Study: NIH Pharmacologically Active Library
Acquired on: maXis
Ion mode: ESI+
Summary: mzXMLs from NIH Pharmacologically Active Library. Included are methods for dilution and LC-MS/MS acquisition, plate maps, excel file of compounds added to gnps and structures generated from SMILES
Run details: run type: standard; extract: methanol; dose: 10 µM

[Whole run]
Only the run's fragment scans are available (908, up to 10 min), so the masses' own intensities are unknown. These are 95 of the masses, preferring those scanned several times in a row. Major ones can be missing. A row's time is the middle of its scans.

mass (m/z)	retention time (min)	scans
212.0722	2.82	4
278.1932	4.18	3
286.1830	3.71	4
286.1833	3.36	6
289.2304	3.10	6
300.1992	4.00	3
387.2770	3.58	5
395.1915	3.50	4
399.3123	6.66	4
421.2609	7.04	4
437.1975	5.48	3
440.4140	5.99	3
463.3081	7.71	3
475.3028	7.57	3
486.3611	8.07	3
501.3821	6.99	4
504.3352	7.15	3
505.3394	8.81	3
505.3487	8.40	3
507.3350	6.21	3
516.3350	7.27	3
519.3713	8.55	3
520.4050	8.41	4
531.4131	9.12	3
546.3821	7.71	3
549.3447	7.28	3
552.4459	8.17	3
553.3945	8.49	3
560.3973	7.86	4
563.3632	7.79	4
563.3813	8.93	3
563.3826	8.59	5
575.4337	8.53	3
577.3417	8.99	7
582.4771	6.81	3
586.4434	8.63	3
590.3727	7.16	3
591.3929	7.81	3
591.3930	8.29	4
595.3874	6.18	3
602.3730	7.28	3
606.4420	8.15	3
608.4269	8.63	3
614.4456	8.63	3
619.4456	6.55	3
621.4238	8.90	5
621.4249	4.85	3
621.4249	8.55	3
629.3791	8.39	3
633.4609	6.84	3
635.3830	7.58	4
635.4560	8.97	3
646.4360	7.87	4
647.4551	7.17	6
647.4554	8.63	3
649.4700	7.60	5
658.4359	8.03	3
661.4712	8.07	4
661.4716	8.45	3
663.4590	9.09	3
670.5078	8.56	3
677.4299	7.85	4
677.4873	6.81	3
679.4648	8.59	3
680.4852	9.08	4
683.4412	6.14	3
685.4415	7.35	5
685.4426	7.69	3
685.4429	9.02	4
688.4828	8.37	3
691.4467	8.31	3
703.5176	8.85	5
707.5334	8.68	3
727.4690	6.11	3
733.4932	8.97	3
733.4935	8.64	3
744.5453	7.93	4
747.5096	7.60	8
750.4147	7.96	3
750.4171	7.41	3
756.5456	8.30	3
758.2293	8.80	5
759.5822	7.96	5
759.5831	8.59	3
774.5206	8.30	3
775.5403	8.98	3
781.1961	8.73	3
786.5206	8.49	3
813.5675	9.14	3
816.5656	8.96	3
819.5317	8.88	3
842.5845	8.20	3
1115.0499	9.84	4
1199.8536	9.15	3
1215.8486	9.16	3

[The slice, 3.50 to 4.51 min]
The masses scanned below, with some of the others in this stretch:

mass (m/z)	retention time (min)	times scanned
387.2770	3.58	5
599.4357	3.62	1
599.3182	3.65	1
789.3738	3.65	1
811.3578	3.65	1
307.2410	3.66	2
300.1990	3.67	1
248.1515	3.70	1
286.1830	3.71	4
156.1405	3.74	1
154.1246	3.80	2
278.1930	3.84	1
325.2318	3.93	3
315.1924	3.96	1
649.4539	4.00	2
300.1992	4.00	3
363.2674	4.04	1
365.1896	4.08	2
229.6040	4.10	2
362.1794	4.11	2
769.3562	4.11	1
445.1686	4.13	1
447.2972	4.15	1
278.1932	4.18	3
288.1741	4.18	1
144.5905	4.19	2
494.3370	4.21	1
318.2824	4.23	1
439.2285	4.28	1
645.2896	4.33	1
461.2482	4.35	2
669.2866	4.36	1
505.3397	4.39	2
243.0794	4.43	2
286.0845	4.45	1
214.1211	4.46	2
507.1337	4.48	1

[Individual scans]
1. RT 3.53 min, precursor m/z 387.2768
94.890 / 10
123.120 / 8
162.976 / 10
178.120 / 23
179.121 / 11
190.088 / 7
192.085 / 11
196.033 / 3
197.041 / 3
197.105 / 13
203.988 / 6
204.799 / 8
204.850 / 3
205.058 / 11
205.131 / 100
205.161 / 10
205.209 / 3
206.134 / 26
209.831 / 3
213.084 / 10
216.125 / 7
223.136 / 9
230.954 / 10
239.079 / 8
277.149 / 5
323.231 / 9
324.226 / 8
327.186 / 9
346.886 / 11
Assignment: Best ion formula, uncertain: C20H36N4NaO2+. This scan alone may not settle the call. Confidence 0.74.
Peaks: 190.088: C11H12NO2+

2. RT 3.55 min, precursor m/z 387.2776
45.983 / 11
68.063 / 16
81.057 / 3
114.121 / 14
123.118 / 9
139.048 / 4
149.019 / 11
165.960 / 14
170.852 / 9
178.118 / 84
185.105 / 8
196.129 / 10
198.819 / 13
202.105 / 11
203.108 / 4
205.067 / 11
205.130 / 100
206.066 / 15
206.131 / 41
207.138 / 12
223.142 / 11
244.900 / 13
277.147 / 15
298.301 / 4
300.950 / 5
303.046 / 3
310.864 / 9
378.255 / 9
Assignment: Best ion formula, uncertain: C20H36N4NaO2+. This scan alone may not settle the call. Confidence 0.83.
Peaks: 123.118: C9H15+ | 205.067: C7H10N4NaO2+ (C13H26 lost) | 205.130: C10H18N2NaO+ (C10H18N2O lost) | 207.138: C13H19O2+ (C7H17N4Na lost)

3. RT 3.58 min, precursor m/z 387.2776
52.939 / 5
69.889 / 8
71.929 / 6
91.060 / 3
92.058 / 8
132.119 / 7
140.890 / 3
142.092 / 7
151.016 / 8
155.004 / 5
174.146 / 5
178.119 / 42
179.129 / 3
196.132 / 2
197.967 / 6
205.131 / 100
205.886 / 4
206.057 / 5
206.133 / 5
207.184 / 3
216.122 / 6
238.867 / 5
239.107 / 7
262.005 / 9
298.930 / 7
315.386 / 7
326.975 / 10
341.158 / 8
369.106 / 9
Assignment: Best ion formula, uncertain: C20H36N4NaO2+. This scan alone may not settle the call. Confidence 0.69.
Peaks: 178.119: C9H17NNaO+

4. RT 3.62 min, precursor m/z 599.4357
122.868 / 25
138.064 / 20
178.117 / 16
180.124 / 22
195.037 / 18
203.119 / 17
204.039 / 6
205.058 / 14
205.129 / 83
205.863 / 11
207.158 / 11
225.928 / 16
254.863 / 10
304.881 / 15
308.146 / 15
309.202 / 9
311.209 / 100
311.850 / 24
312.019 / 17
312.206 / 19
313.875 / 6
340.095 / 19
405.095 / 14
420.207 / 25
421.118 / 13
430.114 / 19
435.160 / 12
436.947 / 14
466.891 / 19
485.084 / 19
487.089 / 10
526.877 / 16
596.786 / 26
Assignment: Best ion formula, uncertain: C36H56N4NaO2+. This ion alone may not settle the call.

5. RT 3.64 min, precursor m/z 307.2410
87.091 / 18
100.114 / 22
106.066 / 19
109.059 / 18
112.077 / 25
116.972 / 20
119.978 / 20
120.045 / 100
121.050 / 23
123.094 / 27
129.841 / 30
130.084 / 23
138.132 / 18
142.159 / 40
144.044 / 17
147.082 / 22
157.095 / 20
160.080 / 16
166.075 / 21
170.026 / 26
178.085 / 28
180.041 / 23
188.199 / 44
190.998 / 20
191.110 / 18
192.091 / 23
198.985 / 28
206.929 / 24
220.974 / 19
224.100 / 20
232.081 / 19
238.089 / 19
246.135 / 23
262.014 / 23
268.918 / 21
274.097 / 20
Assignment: Tentatively butacaine, CCCCN(CCCC)CCCOC(=O)c1ccc(N)cc1 (C18H30N2O2, [M+H]+). Some main peaks are unassigned, so the spectrum may be mixed.

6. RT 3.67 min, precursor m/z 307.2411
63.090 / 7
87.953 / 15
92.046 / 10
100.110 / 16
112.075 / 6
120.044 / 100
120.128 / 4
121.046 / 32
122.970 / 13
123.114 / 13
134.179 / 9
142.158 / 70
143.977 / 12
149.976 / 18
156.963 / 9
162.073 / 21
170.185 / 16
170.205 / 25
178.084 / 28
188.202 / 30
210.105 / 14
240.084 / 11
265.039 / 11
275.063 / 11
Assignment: Likely butacaine, CCCCN(CCCC)CCCOC(=O)c1ccc(N)cc1 (C18H30N2O2, [M+H]+). Confidence 0.84.
Candidates for C18H30N2O2 [M+H]+, with the chance of each: butacaine, CCCCN(CCCC)CCCOC(=O)c1ccc(N)cc1 (0.84) | something else (0.16)
Peaks: 100.110: C6H14N+ | 112.075: C6H10NO+ (C12H21NO lost) | 120.044: C7H6NO+ (piece *C(=O)c1ccc(N)cc1) | 142.158: C9H20N+ (piece *CN(CCCC)CCCC) | 178.084: C10H12NO2+ (piece *CCCOC(=O)c1ccc(N)cc1) | 188.202: C11H26NO+ (piece *OCCCN(CCCC)CCCC)

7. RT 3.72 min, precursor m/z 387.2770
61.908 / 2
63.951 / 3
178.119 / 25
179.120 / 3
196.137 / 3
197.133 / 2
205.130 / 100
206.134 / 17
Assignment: Ion formula C20H36N4NaO2+; adduct and structure open. Confidence 0.98.
Peaks: 178.119: C9H17NNaO+ | 205.130: C10H18N2NaO+ (C10H18N2O lost)

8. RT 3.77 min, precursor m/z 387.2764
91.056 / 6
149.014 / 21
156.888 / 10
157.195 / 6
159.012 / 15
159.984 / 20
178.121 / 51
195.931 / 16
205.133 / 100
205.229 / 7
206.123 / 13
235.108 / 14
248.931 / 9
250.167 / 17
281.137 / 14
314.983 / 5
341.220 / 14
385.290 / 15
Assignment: Ion formula C20H36N4NaO2+; adduct and structure open. This scan alone may not settle the call. Confidence 0.93.
Peaks: 91.056: C7H7+ | 157.195: C11H25+ | 205.133: C12H17N2O+ (C8H19N2NaO lost) | 341.220: C19H30N2NaO2+ (CH6N2 lost)

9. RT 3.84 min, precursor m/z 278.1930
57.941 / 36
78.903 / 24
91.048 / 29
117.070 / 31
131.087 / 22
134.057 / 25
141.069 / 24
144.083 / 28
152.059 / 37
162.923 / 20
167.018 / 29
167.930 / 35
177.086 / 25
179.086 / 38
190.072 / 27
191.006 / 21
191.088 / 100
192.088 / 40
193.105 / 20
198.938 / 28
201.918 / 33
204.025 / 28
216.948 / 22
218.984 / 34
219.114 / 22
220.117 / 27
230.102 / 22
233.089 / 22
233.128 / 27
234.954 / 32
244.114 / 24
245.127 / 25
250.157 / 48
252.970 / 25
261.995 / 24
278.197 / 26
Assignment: Best ion formula, uncertain: C20H24N+. Some main peaks are unassigned, so the spectrum may be mixed.

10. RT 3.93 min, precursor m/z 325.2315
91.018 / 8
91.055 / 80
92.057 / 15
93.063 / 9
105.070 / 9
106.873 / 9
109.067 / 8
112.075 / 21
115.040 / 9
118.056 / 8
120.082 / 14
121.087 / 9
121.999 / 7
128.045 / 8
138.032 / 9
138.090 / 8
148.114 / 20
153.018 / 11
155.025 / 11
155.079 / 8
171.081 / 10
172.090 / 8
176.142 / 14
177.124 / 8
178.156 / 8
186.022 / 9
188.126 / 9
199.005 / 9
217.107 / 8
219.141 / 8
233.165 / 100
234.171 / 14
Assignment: Tentatively Denatonium, CC[N+](CC)(CC(=O)Nc1c(C)cccc1C)Cc1ccccc1 (C21H29N2O, [M]+). Confidence 0.61.
Candidates for C21H29N2O [M]+, with the chance of each: Denatonium, CC[N+](CC)(CC(=O)Nc1c(C)cccc1C)Cc1ccccc1 (0.61) | something else (0.39)
Peaks: 91.055: C7H7+ | 105.070: C8H9+ | 112.075: C6H10NO+ | 120.082: C8H10N+ | 138.090: C8H12NO+ (C13H17N lost) | 171.081: C12H11O+ (C9H18N2 lost) | 176.142: C12H18N+ (C9H11NO lost) | 233.165: C14H21N2O+ (C7H8 lost)

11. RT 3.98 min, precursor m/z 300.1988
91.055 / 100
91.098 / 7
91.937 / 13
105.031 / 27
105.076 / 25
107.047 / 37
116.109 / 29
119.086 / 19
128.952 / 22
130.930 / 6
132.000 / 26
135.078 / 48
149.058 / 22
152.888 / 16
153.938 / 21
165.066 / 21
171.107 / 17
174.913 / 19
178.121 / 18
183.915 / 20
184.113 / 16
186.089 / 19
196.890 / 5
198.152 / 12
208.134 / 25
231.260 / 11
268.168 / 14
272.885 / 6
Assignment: Best ion formula, uncertain: C19H26NO2+.

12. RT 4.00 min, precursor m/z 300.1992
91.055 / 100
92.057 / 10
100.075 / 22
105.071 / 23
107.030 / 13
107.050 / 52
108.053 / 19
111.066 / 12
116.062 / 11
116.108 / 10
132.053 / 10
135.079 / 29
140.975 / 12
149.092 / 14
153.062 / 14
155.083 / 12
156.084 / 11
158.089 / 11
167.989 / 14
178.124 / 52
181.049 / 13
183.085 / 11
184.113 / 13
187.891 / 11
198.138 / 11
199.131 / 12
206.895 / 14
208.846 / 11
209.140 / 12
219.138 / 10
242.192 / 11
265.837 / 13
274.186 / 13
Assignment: Best ion formula, uncertain: C19H26NO2+. Confidence 0.69.
Candidates for C19H25NO2 [M+H]+, with the chance of each: nylidrin, CC(CCc1ccccc1)NC(C)C(O)c1ccc(O)cc1 (0.10) | something else (0.90)
Peaks: 91.055: C7H7+ | 100.075: C5H10NO+ | 105.071: C8H9+ (C11H17NO2 lost) | 107.050: C7H7O+ (C12H19NO lost) | 116.108: C6H14NO+ (C13H12O lost) | 135.079: C9H11O+ (C10H15NO lost) | 155.083: C12H11+ (C7H15NO2 lost) | 178.124: C11H16NO+ (C8H10O lost) | 184.113: C13H14N+ (C6H12O2 lost) | 219.138: C14H19O2+ (C5H7N lost) | 242.192: C17H24N+ (C2H2O2 lost)

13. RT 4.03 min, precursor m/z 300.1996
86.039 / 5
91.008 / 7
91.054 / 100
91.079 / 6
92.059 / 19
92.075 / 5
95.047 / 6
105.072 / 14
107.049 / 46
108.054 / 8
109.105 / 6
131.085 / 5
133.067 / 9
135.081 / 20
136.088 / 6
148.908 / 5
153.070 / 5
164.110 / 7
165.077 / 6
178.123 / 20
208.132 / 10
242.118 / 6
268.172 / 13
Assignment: Best ion formula, uncertain: C19H26NO2+. Confidence 0.63.
Peaks: 91.054: C7H7+ | 95.047: C6H7O+ | 107.049: C7H7O+ (C12H19NO lost) | 131.085: C10H11+ (C9H15NO2 lost) | 135.081: C9H11O+ (C10H15NO lost) | 153.070: C12H9+ (C7H17NO2 lost) | 178.123: C11H16NO+ (C8H10O lost) | 208.132: C12H18NO2+ (C7H8 lost) | 242.118: C15H16NO2+ (C4H10 lost)

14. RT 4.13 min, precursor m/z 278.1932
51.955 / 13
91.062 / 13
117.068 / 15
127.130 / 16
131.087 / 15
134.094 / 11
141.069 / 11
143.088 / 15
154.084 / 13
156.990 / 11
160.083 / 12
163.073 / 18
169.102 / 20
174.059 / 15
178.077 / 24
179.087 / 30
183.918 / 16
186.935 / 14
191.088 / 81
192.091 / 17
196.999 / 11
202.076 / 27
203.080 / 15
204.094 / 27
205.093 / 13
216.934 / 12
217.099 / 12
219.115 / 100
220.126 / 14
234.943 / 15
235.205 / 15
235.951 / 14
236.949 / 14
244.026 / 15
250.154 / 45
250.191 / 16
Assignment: Best ion formula, uncertain: C20H24N+. Some main peaks are unassigned, so the spectrum may be mixed.

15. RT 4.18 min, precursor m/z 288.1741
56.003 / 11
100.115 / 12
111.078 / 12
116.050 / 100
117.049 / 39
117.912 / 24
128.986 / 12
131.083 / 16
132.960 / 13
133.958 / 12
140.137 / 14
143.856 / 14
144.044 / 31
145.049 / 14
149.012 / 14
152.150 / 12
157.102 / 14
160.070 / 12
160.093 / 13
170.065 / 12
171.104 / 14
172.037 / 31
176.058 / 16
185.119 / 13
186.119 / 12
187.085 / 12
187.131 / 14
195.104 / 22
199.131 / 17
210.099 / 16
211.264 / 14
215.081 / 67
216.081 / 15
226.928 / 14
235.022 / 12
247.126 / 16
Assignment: Best ion formula, uncertain: C16H22N3O2+. This scan alone may not settle the call. Confidence 0.59.
Candidates for C16H21N3O2 [M+H]+, with the chance of each: N-[2-(diethylamino)ethyl]-2-oxo-1H-quinoline-4-carboxamide, CCN(CC)CCNC(=O)c1cc(=O)[nH]c2ccccc12 (0.26) | something else (0.74)
Peaks: 116.050: C8H6N+ (C8H16N2O2 lost) | 131.083: C5H11N2O2+ (C11H11N lost) | 144.044: C9H6NO+ (C7H16N2O lost) | 157.102: C12H13+ (C4H9N3O2 lost) | 172.037: C10H6NO2+ (C6H16N2 lost) | 187.085: C11H11N2O+ (C5H11NO lost) | 215.081: C12H11N2O2+ (C4H11N lost)

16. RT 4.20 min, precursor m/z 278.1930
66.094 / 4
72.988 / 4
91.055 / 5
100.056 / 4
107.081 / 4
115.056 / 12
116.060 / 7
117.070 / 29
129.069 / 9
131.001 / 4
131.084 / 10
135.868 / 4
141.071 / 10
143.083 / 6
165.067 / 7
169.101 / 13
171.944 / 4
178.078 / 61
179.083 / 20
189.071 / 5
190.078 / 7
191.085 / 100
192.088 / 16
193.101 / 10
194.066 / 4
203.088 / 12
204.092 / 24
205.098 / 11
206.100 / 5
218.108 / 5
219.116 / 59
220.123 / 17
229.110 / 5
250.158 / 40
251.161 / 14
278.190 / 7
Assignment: Ion formula C20H24N+; adduct and structure open. Confidence 1.00.
Peaks: 91.055: C7H7+ (C13H17N lost) | 117.070: C9H9+ (C11H15N lost) | 129.069: C10H9+ (C10H15N lost) | 131.084: C10H11+ (C10H13N lost) | 141.071: C11H9+ (C9H15N lost) | 143.083: C11H11+ (C9H13N lost) | 169.101: C13H13+ (C7H11N lost) | 191.085: C15H11+ (C5H13N lost) | 193.101: C15H13+ (C5H11N lost) | 205.098: C16H13+ (C4H11N lost) | 219.116: C17H15+ (C3H9N lost) | 250.158: C18H20N+ (C2H4 lost) | 278.190: precursor

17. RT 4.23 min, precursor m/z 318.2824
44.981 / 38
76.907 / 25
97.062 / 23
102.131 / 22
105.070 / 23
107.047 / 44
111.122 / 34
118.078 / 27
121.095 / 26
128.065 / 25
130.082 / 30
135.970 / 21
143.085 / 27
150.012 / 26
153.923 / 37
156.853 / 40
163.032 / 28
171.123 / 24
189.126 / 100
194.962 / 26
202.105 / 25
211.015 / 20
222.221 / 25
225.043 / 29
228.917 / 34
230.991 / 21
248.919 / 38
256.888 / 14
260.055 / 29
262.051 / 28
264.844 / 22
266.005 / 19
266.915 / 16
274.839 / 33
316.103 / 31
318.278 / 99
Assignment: Best ion formula, uncertain: C21H36NO+. This scan alone may not settle the call. Some main peaks are unassigned, so the spectrum may be mixed.

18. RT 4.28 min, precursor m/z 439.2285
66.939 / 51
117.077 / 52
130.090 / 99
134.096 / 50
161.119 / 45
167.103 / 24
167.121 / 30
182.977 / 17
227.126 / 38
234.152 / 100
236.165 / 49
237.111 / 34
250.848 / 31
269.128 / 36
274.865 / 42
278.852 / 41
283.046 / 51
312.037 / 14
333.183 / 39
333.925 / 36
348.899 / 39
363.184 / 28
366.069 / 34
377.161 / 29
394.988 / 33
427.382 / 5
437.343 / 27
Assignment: Best ion formula, uncertain: C25H31N2O5+. This scan alone may not settle the call. Some main peaks are unassigned, so the spectrum may be mixed.

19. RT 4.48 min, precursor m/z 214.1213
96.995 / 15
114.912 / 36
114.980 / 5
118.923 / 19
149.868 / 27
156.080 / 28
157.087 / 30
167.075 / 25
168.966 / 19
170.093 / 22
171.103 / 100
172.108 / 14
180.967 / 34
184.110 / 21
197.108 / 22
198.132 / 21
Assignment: Ion formula C12H17NNaO+; adduct and structure open. This ion alone may not settle the call.

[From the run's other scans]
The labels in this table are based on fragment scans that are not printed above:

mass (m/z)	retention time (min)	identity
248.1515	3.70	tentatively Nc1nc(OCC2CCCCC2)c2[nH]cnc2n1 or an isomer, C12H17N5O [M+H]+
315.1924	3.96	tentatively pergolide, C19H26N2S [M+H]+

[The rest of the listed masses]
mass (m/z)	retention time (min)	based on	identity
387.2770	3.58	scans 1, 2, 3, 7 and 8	tentatively C20H36N4NaO2+
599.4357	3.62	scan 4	tentatively C36H56N4NaO2+
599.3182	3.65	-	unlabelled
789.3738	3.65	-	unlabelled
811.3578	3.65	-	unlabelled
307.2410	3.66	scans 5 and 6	likely butacaine, C18H30N2O2 [M+H]+
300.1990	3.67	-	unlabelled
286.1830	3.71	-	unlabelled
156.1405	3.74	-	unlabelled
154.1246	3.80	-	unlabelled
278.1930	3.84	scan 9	tentatively C20H24N+ (the spectrum may be mixed)
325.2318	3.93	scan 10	tentatively Denatonium, C21H29N2O [M]+, usually a lab contaminant
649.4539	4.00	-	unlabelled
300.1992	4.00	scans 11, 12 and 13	tentatively C19H26NO2+
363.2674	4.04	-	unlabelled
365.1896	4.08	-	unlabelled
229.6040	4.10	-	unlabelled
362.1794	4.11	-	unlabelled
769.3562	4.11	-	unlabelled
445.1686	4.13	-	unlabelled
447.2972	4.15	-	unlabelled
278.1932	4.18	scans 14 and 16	tentatively C20H24N+ (the spectrum may be mixed)
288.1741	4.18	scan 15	tentatively C16H22N3O2+
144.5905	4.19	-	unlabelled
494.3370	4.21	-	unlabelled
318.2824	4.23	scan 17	tentatively C21H36NO+ (the spectrum may be mixed)
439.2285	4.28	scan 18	tentatively C25H31N2O5+ (the spectrum may be mixed)
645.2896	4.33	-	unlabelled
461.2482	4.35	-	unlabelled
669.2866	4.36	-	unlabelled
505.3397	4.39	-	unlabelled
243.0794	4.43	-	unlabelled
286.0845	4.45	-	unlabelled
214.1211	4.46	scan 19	probably C12H17NNaO+
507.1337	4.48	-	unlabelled